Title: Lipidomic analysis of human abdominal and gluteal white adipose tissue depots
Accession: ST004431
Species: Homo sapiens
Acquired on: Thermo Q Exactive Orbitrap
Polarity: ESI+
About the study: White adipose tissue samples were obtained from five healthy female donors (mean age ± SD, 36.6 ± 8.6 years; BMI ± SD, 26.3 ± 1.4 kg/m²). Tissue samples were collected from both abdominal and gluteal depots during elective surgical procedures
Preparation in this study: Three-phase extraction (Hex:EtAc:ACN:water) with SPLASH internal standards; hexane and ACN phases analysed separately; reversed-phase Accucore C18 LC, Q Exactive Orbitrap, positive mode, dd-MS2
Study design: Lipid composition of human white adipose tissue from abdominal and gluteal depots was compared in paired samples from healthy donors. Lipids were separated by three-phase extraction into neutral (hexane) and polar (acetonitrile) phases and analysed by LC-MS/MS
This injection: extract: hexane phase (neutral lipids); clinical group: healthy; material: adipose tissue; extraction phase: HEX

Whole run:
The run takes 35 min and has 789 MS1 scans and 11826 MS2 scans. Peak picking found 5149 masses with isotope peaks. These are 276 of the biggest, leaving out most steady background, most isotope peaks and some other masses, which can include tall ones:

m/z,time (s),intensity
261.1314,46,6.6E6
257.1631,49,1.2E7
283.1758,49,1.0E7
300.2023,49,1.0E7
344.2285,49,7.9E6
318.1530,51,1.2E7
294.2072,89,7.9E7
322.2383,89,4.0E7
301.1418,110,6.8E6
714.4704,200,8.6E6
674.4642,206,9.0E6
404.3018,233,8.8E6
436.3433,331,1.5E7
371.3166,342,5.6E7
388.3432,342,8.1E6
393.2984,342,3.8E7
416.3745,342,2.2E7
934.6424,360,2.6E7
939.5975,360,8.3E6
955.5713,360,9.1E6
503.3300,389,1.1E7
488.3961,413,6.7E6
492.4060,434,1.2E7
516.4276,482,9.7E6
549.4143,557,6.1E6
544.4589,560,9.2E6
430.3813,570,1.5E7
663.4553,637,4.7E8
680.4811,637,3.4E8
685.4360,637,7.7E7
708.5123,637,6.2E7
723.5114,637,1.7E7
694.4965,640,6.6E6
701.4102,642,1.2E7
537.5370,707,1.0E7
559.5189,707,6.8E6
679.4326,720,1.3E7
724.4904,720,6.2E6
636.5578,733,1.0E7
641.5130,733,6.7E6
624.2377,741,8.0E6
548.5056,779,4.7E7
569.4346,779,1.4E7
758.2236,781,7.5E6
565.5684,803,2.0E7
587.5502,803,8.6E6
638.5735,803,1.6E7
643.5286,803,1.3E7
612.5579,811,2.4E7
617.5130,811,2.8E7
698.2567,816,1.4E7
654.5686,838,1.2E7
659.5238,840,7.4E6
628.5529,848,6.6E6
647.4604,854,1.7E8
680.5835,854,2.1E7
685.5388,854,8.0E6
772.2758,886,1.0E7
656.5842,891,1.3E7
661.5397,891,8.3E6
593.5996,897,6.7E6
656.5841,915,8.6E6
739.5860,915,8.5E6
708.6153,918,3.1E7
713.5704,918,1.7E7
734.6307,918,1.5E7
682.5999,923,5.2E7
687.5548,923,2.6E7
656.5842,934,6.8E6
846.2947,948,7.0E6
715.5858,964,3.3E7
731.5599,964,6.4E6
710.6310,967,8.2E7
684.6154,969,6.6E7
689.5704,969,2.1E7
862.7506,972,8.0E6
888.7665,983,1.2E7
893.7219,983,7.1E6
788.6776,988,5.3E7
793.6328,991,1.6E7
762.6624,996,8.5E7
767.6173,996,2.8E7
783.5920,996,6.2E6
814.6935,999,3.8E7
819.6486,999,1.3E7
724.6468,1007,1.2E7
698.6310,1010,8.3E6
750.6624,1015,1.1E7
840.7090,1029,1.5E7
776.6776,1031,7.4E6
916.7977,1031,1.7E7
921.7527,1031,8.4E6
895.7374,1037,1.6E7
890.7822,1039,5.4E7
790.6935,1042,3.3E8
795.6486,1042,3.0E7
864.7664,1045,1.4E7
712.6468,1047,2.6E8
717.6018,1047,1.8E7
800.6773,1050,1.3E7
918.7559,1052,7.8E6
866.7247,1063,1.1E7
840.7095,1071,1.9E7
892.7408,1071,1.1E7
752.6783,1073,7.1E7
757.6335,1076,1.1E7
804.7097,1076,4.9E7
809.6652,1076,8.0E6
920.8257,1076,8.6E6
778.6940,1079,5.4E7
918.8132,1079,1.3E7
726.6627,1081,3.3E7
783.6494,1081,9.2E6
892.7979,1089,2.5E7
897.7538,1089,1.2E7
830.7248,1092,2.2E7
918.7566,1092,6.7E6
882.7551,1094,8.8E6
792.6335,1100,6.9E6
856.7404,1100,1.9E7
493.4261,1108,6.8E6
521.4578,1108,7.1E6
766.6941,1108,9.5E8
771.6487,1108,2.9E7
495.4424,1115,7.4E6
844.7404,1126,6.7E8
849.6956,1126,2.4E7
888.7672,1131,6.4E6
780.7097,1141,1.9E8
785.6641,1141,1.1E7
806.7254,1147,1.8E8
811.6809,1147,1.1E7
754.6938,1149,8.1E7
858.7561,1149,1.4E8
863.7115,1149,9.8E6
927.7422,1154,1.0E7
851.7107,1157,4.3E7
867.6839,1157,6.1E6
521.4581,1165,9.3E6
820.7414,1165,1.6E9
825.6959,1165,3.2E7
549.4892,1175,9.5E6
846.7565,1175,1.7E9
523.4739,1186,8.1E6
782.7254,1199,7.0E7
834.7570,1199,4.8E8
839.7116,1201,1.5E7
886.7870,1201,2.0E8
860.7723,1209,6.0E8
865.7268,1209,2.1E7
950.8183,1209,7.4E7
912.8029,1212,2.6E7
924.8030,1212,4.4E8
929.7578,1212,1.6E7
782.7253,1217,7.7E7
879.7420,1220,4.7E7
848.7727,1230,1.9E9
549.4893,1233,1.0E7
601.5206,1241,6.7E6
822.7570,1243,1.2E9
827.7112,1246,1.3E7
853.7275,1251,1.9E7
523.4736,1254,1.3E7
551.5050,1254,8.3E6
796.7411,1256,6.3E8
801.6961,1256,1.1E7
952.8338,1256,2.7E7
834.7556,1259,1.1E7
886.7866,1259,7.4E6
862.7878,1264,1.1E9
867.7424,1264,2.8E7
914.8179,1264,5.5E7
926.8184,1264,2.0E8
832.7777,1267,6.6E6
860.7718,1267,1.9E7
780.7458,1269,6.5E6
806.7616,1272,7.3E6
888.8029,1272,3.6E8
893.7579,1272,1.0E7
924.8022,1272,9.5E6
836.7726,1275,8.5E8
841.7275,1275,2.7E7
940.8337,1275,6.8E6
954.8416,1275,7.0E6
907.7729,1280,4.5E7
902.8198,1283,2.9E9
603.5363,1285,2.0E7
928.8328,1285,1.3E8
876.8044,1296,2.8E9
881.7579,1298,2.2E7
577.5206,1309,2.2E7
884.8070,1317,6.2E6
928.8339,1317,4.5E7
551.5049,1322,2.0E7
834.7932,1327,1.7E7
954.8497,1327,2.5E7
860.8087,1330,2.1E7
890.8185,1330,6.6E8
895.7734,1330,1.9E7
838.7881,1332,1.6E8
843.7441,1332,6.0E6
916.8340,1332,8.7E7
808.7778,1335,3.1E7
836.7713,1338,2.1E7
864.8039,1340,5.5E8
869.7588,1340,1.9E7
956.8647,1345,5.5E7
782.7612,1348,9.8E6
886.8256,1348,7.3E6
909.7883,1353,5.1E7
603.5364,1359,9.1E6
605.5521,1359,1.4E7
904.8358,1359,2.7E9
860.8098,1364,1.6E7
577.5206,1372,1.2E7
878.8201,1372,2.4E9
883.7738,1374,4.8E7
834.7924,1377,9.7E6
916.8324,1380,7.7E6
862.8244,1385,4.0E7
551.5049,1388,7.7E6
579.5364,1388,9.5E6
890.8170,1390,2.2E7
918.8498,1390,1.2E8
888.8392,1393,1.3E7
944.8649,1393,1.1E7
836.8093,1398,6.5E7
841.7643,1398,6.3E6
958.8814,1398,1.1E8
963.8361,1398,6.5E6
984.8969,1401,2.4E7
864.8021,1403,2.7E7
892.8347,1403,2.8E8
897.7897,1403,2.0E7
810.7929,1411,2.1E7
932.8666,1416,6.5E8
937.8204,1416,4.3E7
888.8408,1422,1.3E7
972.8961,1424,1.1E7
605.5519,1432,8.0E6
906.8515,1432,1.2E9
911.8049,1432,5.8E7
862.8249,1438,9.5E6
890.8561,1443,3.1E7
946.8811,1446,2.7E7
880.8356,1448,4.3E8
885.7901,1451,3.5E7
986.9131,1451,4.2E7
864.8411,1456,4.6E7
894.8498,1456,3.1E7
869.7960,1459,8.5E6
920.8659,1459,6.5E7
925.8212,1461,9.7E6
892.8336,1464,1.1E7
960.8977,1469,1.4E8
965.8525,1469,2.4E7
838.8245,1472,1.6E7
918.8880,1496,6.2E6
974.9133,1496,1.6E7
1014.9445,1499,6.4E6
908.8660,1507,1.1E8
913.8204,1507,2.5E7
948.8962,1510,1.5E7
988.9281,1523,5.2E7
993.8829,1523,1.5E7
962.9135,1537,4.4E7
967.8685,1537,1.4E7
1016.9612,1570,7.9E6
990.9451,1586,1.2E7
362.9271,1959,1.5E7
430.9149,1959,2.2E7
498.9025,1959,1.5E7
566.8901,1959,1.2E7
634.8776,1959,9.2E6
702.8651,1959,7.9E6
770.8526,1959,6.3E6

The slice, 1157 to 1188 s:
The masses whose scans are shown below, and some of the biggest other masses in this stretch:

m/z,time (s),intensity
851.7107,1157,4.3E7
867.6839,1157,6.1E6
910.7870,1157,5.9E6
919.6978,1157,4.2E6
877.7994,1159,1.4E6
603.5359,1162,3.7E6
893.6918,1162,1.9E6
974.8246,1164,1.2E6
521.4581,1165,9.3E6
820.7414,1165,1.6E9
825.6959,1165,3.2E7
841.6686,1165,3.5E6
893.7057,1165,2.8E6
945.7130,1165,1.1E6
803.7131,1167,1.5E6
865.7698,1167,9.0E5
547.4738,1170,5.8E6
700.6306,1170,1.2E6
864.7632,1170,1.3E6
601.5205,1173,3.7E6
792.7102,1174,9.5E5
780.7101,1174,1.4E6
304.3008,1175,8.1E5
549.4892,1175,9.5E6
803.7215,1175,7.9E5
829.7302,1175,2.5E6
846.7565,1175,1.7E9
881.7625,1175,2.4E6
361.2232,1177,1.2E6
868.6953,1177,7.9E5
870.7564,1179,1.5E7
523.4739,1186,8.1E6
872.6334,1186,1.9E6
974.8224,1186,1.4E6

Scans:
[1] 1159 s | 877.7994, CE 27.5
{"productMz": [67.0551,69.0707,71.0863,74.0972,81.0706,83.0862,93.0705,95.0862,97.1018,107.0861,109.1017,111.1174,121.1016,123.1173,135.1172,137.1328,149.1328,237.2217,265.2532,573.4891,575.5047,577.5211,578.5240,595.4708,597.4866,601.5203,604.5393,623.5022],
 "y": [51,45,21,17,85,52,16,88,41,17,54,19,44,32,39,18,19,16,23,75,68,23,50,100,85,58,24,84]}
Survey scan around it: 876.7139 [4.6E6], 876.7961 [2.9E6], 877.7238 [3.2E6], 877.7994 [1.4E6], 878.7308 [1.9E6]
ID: Fragments with one fitting formula: 111.1174 C8H15+, 109.1017 C8H13+, 107.0861 C8H11+, 97.1018 C7H13+, 95.0862 C7H11+, 93.0705 C7H9+, 83.0862 C6H11+, 81.0706 C6H9+, 74.0972 C4H12N+, 71.0863 C5H11+, 69.0707 C5H9+, 67.0551 C5H7+. The spectrum may be mixed.

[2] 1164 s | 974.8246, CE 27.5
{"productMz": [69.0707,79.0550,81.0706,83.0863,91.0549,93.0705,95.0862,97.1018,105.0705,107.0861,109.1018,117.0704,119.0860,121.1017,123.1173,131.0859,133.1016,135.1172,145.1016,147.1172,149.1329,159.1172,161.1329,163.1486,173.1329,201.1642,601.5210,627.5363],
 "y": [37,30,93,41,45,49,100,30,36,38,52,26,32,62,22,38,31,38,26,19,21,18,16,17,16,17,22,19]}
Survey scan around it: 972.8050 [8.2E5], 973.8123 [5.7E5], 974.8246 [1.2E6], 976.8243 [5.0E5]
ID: Fragments with one fitting formula: 173.1329 C13H17+, 163.1486 C12H19+, 161.1329 C12H17+, 159.1172 C12H15+, 147.1172 C11H15+, 145.1016 C11H13+, 133.1016 C10H13+, 131.0859 C10H11+, 119.0860 C9H11+, 117.0704 C9H9+, 109.1018 C8H13+, 107.0861 C8H11+, 105.0705 C8H9+, 97.1018 C7H13+, 95.0862 C7H11+, 93.0705 C7H9+, 91.0549 C7H7+, 83.0863 C6H11+, 81.0706 C6H9+, 79.0550 C6H7+, 69.0707 C5H9+. Often a marker: 91.0549 (benzyl or tropylium); isomers are possible.

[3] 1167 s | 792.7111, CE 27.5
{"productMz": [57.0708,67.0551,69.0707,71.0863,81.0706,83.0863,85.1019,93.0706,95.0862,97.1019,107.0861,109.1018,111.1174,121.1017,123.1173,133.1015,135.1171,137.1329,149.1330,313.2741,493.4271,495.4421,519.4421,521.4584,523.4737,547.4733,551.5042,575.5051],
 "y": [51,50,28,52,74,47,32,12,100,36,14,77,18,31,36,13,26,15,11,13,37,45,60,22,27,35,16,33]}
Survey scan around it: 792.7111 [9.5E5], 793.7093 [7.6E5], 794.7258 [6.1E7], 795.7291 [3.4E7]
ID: Tentative composition C49H94NO6+.
Fragment ions: 57.0708 = C4H9+; 67.0551 = C5H7+; 69.0707 = C5H9+; 71.0863 = C5H11+; 81.0706 = C6H9+; 83.0863 = C6H11+; 85.1019 = C6H13+; 93.0706 = C7H9+; 95.0862 = C7H11+; 97.1019 = C7H13+; 107.0861 = C8H11+; 109.1018 = C8H13+; 111.1174 = C8H15+; 133.1015 = C10H13+; 493.4271 = C31H57O4+; 495.4421 = C31H59O4+; 519.4421 = C33H59O4+; 521.4584 = C33H61O4+; 523.4737 = C33H63O4+; 575.5051 = C37H67O4+

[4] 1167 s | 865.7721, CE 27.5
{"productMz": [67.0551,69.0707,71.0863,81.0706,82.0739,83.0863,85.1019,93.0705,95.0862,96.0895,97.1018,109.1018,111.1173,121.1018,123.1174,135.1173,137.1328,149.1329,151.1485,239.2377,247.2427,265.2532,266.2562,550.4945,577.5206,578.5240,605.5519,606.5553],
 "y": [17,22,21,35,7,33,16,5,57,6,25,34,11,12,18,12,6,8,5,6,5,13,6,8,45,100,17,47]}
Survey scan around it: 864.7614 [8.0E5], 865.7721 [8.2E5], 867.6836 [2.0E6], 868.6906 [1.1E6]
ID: Fragments with one fitting formula: 111.1173 C8H15+, 109.1018 C8H13+, 97.1018 C7H13+, 95.0862 C7H11+, 85.1019 C6H13+, 83.0863 C6H11+, 81.0706 C6H9+, 71.0863 C5H11+, 69.0707 C5H9+, 67.0551 C5H7+.

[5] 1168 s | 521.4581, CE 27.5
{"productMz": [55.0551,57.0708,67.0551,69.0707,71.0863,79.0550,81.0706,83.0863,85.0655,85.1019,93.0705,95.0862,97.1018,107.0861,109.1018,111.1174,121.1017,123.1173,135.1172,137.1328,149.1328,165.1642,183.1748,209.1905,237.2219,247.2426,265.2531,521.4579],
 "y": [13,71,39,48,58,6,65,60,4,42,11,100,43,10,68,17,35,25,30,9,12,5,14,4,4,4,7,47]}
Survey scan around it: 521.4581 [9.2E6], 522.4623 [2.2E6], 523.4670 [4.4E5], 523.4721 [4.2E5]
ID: Likely formula C33H62O5 ([M+H-H2O]+, ion C33H61O4+). Class: Glycerolipids.
Fragment ions: 55.0551 = C4H7+; 57.0708 = C4H9+; 67.0551 = C5H7+; 69.0707 = C5H9+; 71.0863 = C5H11+; 79.0550 = C6H7+; 81.0706 = C6H9+; 83.0863 = C6H11+; 85.0655 = C5H9O+; 85.1019 = C6H13+; 93.0705 = C7H9+; 95.0862 = C7H11+; 97.1018 = C7H13+; 107.0861 = C8H11+; 109.1018 = C8H13+; 111.1174 = C8H15+; 165.1642 = C12H21+; 183.1748 = C12H23O+; 237.2219 = C16H29O+; 265.2531 = C18H33O+; 521.4579 = C33H61O4+ precursor

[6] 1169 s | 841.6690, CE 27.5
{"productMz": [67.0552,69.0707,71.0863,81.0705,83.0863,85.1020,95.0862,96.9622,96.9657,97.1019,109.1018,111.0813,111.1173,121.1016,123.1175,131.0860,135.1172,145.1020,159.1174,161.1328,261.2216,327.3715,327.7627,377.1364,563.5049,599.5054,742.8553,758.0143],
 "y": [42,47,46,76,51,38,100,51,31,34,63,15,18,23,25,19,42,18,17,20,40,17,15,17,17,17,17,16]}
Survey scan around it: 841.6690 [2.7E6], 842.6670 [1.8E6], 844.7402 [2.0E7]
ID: Tentative composition C51H94KO6+.
Fragment ions: 67.0552 = C5H7+; 69.0707 = C5H9+; 71.0863 = C5H11+; 81.0705 = C6H9+; 83.0863 = C6H11+; 85.1020 = C6H13+; 95.0862 = C7H11+; 97.1019 = C7H13+; 109.1018 = C8H13+; 111.0813 = C7H11O+; 111.1173 = C8H15+; 131.0860 = C10H11+; 145.1020 = C11H13+; 159.1174 = C12H15+; 161.1328 = C12H17+; 563.5049 = C36H67O4+; 599.5054 = C39H67O4+

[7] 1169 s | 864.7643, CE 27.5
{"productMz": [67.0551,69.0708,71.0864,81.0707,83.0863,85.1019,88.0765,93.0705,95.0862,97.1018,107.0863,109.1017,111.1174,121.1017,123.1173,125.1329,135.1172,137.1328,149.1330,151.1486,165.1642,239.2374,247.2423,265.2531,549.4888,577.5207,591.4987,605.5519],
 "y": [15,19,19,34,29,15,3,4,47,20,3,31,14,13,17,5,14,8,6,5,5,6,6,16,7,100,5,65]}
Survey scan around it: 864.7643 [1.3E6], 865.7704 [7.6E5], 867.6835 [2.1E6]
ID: Fragments with one fitting formula: 165.1642 C12H21+, 151.1486 C11H19+, 111.1174 C8H15+, 109.1017 C8H13+, 97.1018 C7H13+, 95.0862 C7H11+, 85.1019 C6H13+, 83.0863 C6H11+, 81.0707 C6H9+, 71.0864 C5H11+, 69.0708 C5H9+, 67.0551 C5H7+.

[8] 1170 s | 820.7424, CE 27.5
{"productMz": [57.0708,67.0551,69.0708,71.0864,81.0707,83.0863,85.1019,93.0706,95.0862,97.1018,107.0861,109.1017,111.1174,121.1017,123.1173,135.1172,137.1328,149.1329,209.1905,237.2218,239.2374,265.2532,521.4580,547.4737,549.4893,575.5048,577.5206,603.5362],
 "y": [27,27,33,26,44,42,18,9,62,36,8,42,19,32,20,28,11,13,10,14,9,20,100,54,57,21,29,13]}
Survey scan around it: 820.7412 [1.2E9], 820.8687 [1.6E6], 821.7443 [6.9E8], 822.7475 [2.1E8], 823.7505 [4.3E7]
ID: Comes out with scan 6, and together they fit one molecule, C51H94O6, as [M+K]+ there and [M+NH4]+ here. Lipid: TG 48:2 (C51H94O6, [M+NH4]+).
Fragment ions: 57.0708 = C4H9+; 67.0551 = C5H7+; 69.0708 = C5H9+; 71.0864 = C5H11+; 81.0707 = C6H9+; 83.0863 = C6H11+; 85.1019 = C6H13+; 93.0706 = C7H9+; 95.0862 = C7H11+; 97.1018 = C7H13+; 107.0861 = C8H11+; 109.1017 = C8H13+; 111.1174 = C8H15+; 209.1905 = C14H25O+; 237.2218 = C16H29O+; 239.2374 = C16H31O+; 265.2532 = C18H33O+; 521.4580 = C33H61O4+; 547.4737 = C35H63O4+; 549.4893 = C35H65O4+; 575.5048 = C37H67O4+; 577.5206 = C37H69O4+; 603.5362 = C39H71O4+

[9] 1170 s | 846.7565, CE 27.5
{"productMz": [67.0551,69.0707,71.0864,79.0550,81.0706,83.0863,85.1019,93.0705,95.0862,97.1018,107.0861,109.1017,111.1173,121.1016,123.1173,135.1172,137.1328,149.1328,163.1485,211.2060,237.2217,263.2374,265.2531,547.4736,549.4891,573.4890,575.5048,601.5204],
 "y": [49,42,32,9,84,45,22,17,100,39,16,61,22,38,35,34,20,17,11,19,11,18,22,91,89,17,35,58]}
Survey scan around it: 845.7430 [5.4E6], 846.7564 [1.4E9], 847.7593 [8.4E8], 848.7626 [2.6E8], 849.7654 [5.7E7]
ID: triacylglycerol; TG 50:3; C53H96O6; [M+NH4]+.
Fragment ions: 67.0551 = C5H7+; 69.0707 = C5H9+; 71.0864 = C5H11+; 79.0550 = C6H7+; 81.0706 = C6H9+; 83.0863 = C6H11+; 85.1019 = C6H13+; 93.0705 = C7H9+; 95.0862 = C7H11+; 97.1018 = C7H13+; 107.0861 = C8H11+; 109.1017 = C8H13+; 111.1173 = C8H15+; 163.1485 = C12H19+; 211.2060 = C14H27O+; 237.2217 = C16H29O+; 263.2374 = C18H31O+; 265.2531 = C18H33O+; 547.4736 = C35H63O4+; 549.4891 = C35H65O4+; 575.5048 = C37H67O4+

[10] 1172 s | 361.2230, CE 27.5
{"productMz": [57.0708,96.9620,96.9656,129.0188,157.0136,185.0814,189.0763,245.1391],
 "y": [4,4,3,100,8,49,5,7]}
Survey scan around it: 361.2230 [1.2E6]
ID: [M+H]+, C18H32O7, C(=O)(OCCCC)C(O)(CC(=O)OCCCC)CC(=O)OCCCC, Tributyl citrate [level 2]. (Organic acids and derivatives / Carboxylic acids and derivatives).
Fragment ions: 57.0708 = C4H9+ (piece *CCCC); 129.0188 = C5H5O4+; 157.0136 = C6H5O5+; 185.0814 = C9H13O4+ loss of C9H20O3

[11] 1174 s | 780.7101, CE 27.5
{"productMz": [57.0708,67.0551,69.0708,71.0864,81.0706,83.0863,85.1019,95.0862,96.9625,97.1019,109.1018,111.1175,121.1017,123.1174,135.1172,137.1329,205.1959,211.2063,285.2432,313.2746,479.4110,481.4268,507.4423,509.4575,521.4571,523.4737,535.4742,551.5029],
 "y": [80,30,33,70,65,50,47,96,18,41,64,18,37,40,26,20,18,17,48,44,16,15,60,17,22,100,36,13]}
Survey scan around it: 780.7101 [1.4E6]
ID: [M+NH4]+ of TG 45:1, C48H90O6 (rule-based lipid annotation).
Fragment ions: 57.0708 = C4H9+; 67.0551 = C5H7+; 69.0708 = C5H9+; 71.0864 = C5H11+; 81.0706 = C6H9+; 83.0863 = C6H11+; 85.1019 = C6H13+; 95.0862 = C7H11+; 97.1019 = C7H13+; 109.1018 = C8H13+; 111.1175 = C8H15+; 205.1959 = C15H25+; 211.2063 = C14H27O+; 285.2432 = C17H33O3+; 313.2746 = C19H37O3+; 479.4110 = C30H55O4+; 481.4268 = C30H57O4+; 507.4423 = C32H59O4+; 523.4737 = C33H63O4+; 535.4742 = C34H63O4+

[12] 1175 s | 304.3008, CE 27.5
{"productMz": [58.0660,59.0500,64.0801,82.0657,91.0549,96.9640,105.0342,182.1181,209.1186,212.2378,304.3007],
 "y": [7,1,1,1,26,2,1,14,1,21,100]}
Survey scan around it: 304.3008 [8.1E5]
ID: Benzododecinium, CCCCCCCCCCCC[N+](C)(C)Cc1ccccc1 or a close isomer (C21H38N, [M]+). Class: Benzene and substituted derivatives.
Fragment ions: 58.0660 = C3H8N+; 91.0549 = C7H7+; 212.2378 = C14H30N+ loss of C7H8; 304.3007 = C21H38N+ precursor

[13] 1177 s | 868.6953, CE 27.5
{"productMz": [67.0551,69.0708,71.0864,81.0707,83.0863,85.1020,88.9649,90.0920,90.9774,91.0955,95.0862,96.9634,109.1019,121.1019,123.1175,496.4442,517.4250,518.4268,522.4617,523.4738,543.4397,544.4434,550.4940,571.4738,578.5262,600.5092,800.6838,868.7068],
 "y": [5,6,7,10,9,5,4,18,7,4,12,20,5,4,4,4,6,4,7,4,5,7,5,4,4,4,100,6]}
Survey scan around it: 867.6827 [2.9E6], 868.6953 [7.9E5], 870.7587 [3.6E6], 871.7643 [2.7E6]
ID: Fragments with one fitting formula: 95.0862 C7H11+, 90.0920 C4H12NO+, 83.0863 C6H11+, 81.0707 C6H9+, 71.0864 C5H11+.

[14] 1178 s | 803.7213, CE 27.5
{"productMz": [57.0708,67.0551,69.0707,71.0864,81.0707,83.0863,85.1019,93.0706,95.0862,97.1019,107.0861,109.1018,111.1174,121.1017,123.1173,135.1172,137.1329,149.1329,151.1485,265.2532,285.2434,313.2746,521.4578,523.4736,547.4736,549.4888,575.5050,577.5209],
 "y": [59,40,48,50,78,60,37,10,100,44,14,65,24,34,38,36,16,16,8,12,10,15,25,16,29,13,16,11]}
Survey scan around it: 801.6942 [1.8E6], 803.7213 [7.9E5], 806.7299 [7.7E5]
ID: Fragments with one fitting formula: 151.1485 C11H19+, 111.1174 C8H15+, 109.1018 C8H13+, 107.0861 C8H11+, 97.1019 C7H13+, 95.0862 C7H11+, 93.0706 C7H9+, 85.1019 C6H13+, 83.0863 C6H11+, 81.0707 C6H9+, 71.0864 C5H11+, 69.0707 C5H9+, 67.0551 C5H7+.

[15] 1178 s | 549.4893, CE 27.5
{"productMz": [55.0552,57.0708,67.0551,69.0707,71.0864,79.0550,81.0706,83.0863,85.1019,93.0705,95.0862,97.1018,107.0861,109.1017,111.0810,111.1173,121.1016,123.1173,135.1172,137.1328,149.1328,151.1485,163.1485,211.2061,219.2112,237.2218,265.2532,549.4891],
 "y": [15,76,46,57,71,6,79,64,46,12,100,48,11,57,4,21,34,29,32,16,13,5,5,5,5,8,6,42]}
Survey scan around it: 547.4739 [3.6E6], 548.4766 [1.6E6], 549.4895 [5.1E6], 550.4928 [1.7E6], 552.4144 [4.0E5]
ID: Comes out with scan 9, which has this ion among its fragments, so it may be a piece broken off in the ion source. Without that clue: Likely formula C35H66O5 ([M+H-H2O]+, ion C35H65O4+). Class: Glycerolipids.
Fragment ions: 55.0552 = C4H7+; 57.0708 = C4H9+; 67.0551 = C5H7+; 69.0707 = C5H9+; 71.0864 = C5H11+; 79.0550 = C6H7+; 81.0706 = C6H9+; 83.0863 = C6H11+; 85.1019 = C6H13+; 93.0705 = C7H9+; 95.0862 = C7H11+; 97.1018 = C7H13+; 107.0861 = C8H11+; 109.1017 = C8H13+; 111.0810 = C7H11O+; 111.1173 = C8H15+; 151.1485 = C11H19+; 163.1485 = C12H19+; 211.2061 = C14H27O+; 219.2112 = C16H27+; 237.2218 = C16H29O+; 265.2532 = C18H33O+; 549.4891 = C35H65O4+ precursor

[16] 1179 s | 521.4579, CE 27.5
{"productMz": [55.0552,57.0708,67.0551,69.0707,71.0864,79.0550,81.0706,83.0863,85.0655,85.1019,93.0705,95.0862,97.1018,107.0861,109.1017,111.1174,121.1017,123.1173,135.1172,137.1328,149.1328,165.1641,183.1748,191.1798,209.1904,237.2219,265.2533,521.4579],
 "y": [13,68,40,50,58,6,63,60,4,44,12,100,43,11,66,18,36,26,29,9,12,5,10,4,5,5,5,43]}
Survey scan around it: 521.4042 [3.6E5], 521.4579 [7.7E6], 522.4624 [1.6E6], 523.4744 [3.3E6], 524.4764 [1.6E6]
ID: Appears at about the same time as scan 8, whose fragments include this mass, so it may be a piece formed before the scan. Going by this scan only: Likely formula C33H62O5 ([M+H-H2O]+, ion C33H61O4+). Class: Glycerolipids.
Fragment ions: 55.0552 = C4H7+; 57.0708 = C4H9+; 67.0551 = C5H7+; 69.0707 = C5H9+; 71.0864 = C5H11+; 79.0550 = C6H7+; 81.0706 = C6H9+; 83.0863 = C6H11+; 85.0655 = C5H9O+; 85.1019 = C6H13+; 93.0705 = C7H9+; 95.0862 = C7H11+; 97.1018 = C7H13+; 107.0861 = C8H11+; 109.1017 = C8H13+; 111.1174 = C8H15+; 165.1641 = C12H21+; 183.1748 = C12H23O+; 209.1904 = C14H25O+; 237.2219 = C16H29O+; 265.2533 = C18H33O+; 521.4579 = C33H61O4+ precursor

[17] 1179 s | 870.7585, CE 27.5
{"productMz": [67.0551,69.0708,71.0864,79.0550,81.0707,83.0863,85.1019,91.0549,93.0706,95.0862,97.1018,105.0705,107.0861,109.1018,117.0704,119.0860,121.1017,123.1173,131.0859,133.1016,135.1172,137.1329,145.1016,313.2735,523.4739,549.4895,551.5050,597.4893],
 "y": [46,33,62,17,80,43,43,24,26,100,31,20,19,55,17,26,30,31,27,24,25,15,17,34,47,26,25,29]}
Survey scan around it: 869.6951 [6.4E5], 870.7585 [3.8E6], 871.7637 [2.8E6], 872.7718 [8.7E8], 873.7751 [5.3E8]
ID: Lipid: TG 52:5 (C55H96O6, [M+NH4]+). Sum composition; the individual chains are not resolved.
Fragment ions: 67.0551 = C5H7+; 69.0708 = C5H9+; 71.0864 = C5H11+; 79.0550 = C6H7+; 81.0707 = C6H9+; 83.0863 = C6H11+; 85.1019 = C6H13+; 91.0549 = C7H7+; 93.0706 = C7H9+; 95.0862 = C7H11+; 97.1018 = C7H13+; 105.0705 = C8H9+; 107.0861 = C8H11+; 109.1018 = C8H13+; 117.0704 = C9H9+; 119.0860 = C9H11+; 131.0859 = C10H11+; 133.1016 = C10H13+; 145.1016 = C11H13+; 523.4739 = C33H63O4+; 549.4895 = C35H65O4+; 551.5050 = C35H67O4+; 597.4893 = C39H65O4+

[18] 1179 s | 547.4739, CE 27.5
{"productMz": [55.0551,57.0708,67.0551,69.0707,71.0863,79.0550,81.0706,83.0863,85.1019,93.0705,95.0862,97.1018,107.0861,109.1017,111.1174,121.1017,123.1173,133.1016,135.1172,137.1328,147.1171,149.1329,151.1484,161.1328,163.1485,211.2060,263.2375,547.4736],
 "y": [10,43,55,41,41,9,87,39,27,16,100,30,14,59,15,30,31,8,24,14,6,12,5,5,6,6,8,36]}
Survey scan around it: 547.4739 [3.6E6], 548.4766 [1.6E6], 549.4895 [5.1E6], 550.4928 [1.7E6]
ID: Appears at about the same time as scan 8, which has this ion among its fragments, so it may be a piece formed before the scan. Going by this scan only: The ion is C35H63O4+. Class: Glycerolipids.
Fragment ions: 55.0551 = C4H7+; 57.0708 = C4H9+; 67.0551 = C5H7+; 69.0707 = C5H9+; 71.0863 = C5H11+; 79.0550 = C6H7+; 81.0706 = C6H9+; 83.0863 = C6H11+; 85.1019 = C6H13+; 93.0705 = C7H9+; 95.0862 = C7H11+; 97.1018 = C7H13+; 107.0861 = C8H11+; 109.1017 = C8H13+; 111.1174 = C8H15+; 133.1016 = C10H13+; 147.1171 = C11H15+; 151.1484 = C11H19+; 161.1328 = C12H17+; 163.1485 = C12H19+; 211.2060 = C14H27O+; 263.2375 = C18H31O+; 547.4736 = C35H63O4+ precursor

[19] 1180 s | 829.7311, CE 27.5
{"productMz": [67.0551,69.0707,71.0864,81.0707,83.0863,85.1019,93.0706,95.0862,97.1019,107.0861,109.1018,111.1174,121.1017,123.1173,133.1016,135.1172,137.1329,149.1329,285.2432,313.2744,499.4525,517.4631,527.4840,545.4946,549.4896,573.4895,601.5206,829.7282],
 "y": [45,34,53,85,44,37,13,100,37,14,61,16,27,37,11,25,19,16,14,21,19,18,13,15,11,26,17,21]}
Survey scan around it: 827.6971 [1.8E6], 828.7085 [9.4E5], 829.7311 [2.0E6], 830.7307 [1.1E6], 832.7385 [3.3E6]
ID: Elutes with scan 9, and the two masses fit one molecule, C53H96O6, as [M+NH4]+ there and [M+H]+ here. That would make the ion C53H97O6+.
Fragment ions: 67.0551 = C5H7+; 69.0707 = C5H9+; 71.0864 = C5H11+; 81.0707 = C6H9+; 83.0863 = C6H11+; 85.1019 = C6H13+; 93.0706 = C7H9+; 95.0862 = C7H11+; 97.1019 = C7H13+; 107.0861 = C8H11+; 109.1018 = C8H13+; 111.1174 = C8H15+; 133.1016 = C10H13+; 285.2432 = C17H33O3+; 499.4525 = C34H59O2+; 517.4631 = C34H61O3+; 527.4840 = C36H63O2+; 545.4946 = C36H65O3+; 549.4896 = C35H65O4+; 573.4895 = C37H65O4+; 601.5206 = C39H69O4+; 829.7282 = C53H97O6+ precursor

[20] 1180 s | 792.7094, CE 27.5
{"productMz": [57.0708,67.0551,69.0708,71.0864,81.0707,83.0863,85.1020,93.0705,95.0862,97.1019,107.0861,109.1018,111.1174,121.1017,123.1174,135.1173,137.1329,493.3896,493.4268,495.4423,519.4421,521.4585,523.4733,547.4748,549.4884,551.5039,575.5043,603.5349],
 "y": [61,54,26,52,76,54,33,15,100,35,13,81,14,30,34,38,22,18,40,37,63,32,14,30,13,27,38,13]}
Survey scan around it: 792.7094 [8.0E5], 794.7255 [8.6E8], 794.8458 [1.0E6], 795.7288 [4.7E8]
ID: Level 3: TG 46:2 | C49H90O6 | [M+NH4]+.
Fragment ions: 57.0708 = C4H9+; 67.0551 = C5H7+; 69.0708 = C5H9+; 71.0864 = C5H11+; 81.0707 = C6H9+; 83.0863 = C6H11+; 85.1020 = C6H13+; 93.0705 = C7H9+; 95.0862 = C7H11+; 97.1019 = C7H13+; 107.0861 = C8H11+; 109.1018 = C8H13+; 111.1174 = C8H15+; 493.4268 = C31H57O4+; 495.4423 = C31H59O4+; 519.4421 = C33H59O4+; 521.4585 = C33H61O4+; 547.4748 = C35H63O4+

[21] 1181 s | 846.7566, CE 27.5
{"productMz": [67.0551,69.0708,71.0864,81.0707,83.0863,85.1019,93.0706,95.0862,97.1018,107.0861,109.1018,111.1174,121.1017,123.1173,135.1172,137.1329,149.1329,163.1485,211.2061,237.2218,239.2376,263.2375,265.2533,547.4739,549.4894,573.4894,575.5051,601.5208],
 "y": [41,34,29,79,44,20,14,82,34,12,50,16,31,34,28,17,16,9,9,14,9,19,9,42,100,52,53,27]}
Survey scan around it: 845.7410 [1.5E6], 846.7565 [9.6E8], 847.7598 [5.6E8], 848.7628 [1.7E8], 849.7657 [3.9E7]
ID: triacylglycerol; TG 50:3; C53H96O6; [M+NH4]+.
Fragment ions: 67.0551 = C5H7+; 69.0708 = C5H9+; 71.0864 = C5H11+; 81.0707 = C6H9+; 83.0863 = C6H11+; 85.1019 = C6H13+; 93.0706 = C7H9+; 95.0862 = C7H11+; 97.1018 = C7H13+; 107.0861 = C8H11+; 109.1018 = C8H13+; 111.1174 = C8H15+; 163.1485 = C12H19+; 211.2061 = C14H27O+; 237.2218 = C16H29O+; 239.2376 = C16H31O+; 263.2375 = C18H31O+; 265.2533 = C18H33O+; 547.4739 = C35H63O4+; 549.4894 = C35H65O4+; 573.4894 = C37H65O4+; 575.5051 = C37H67O4+; 601.5208 = C39H69O4+

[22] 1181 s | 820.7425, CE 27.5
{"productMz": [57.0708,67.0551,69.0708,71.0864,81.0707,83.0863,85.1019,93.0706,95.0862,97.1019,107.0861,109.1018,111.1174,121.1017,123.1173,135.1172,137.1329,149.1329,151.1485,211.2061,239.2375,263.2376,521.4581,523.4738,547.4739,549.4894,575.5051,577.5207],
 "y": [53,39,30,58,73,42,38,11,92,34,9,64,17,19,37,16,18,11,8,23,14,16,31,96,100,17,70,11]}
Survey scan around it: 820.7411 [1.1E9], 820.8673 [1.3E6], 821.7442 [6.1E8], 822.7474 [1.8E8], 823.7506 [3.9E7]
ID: Elutes with scan 6, and together they fit one molecule, C51H94O6, as [M+K]+ there and [M+NH4]+ here. Lipid: TG 48:2 (C51H94O6, [M+NH4]+).
Fragment ions: 57.0708 = C4H9+; 67.0551 = C5H7+; 69.0708 = C5H9+; 71.0864 = C5H11+; 81.0707 = C6H9+; 83.0863 = C6H11+; 85.1019 = C6H13+; 93.0706 = C7H9+; 95.0862 = C7H11+; 97.1019 = C7H13+; 107.0861 = C8H11+; 109.1018 = C8H13+; 111.1174 = C8H15+; 151.1485 = C11H19+; 211.2061 = C14H27O+; 239.2375 = C16H31O+; 263.2376 = C18H31O+; 521.4581 = C33H61O4+; 523.4738 = C33H63O4+; 547.4739 = C35H63O4+; 549.4894 = C35H65O4+; 575.5051 = C37H67O4+; 577.5207 = C37H69O4+

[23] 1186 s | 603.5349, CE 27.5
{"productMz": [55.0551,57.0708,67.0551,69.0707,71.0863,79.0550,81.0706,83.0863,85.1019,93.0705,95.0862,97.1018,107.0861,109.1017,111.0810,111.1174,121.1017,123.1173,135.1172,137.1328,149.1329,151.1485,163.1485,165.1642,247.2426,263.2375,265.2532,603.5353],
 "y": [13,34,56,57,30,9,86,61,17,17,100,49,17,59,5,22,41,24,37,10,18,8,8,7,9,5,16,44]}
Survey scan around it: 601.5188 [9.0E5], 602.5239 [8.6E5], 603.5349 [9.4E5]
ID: Likely formula C39H72O5 ([M+H-H2O]+, ion C39H71O4+).
Fragment ions: 55.0551 = C4H7+; 57.0708 = C4H9+; 67.0551 = C5H7+; 69.0707 = C5H9+; 71.0863 = C5H11+; 79.0550 = C6H7+; 81.0706 = C6H9+; 83.0863 = C6H11+; 85.1019 = C6H13+; 93.0705 = C7H9+; 95.0862 = C7H11+; 97.1018 = C7H13+; 107.0861 = C8H11+; 109.1017 = C8H13+; 111.0810 = C7H11O+; 111.1174 = C8H15+; 151.1485 = C11H19+; 163.1485 = C12H19+; 165.1642 = C12H21+; 247.2426 = C18H31+; 263.2375 = C18H31O+; 265.2532 = C18H33O+; 603.5353 = C39H71O4+ precursor

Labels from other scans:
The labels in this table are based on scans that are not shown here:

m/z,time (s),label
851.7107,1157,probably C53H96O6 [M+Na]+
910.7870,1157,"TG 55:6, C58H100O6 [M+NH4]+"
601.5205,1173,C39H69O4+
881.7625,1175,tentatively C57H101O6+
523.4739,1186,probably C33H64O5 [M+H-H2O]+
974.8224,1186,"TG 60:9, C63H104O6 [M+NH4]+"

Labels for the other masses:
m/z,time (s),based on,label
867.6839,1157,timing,probably [M+K]+ of the molecule that gives 851.7107 (C53H96O6)
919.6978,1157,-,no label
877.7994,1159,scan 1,no label
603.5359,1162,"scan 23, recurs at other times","probably C39H72O5 [M+H-H2O]+ (perhaps background, or a peak's tail)"
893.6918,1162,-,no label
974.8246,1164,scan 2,no label
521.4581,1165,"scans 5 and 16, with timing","C33H61O4+, probably an in-source fragment of the molecule that gives 820.7414 (TG 48:2)"
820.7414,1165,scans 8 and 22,"TG 48:2, C51H94O6 [M+NH4]+"
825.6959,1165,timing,probably [M+Na]+ of the molecule that gives 820.7414 (TG 48:2)
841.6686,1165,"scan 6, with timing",probably [M+K]+ of the molecule that gives 820.7414 (TG 48:2)
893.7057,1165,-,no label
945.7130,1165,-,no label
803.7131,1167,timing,probably [M+H]+ of the molecule that gives 820.7414 (TG 48:2)
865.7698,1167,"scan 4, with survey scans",probably an isotope peak of 864.7632
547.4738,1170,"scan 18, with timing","C35H63O4+, probably an in-source fragment of the molecule that gives 846.7565 (TG 50:3)"
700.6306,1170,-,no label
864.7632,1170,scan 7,no label
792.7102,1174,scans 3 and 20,"TG 46:2, C49H90O6 [M+NH4]+"
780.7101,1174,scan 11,"TG 45:1, C48H90O6 [M+NH4]+"
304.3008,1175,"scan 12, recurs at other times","Benzododecinium or an isomer, C21H38N [M]+, usually a lab contaminant (perhaps background, or a peak's tail)"
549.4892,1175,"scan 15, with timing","C35H65O4+, probably an in-source fragment of the molecule that gives 846.7565 (TG 50:3)"
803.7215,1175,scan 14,no label
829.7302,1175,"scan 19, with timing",probably [M+H]+ of the molecule that gives 846.7565 (TG 50:3)
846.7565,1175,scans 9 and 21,"TG 50:3, C53H96O6 [M+NH4]+"
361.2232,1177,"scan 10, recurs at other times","putatively Tributyl citrate, C18H32O7 [M+H]+, usually a lab contaminant (perhaps background, or a peak's tail)"
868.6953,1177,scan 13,no label
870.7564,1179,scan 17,"TG 52:5, C55H96O6 [M+NH4]+"
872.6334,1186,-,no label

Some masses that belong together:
- At 1157 s, 2 masses probably come from one molecule, C53H96O6: 851.7107 [M+Na]+ and 867.6839 [M+K]+.
- At 1165 s, 5 masses probably come from one molecule, TG 48:2 (C51H94O6): 820.7414 [M+NH4]+, 803.7131 [M+H]+, 825.6959 [M+Na]+, 841.6686 [M+K]+ and 521.4581 fragment.
- At 1175 s, 4 masses probably come from one molecule, TG 50:3 (C53H96O6): 846.7565 [M+NH4]+, 829.7302 [M+H]+, 547.4738 fragment and 549.4892 fragment.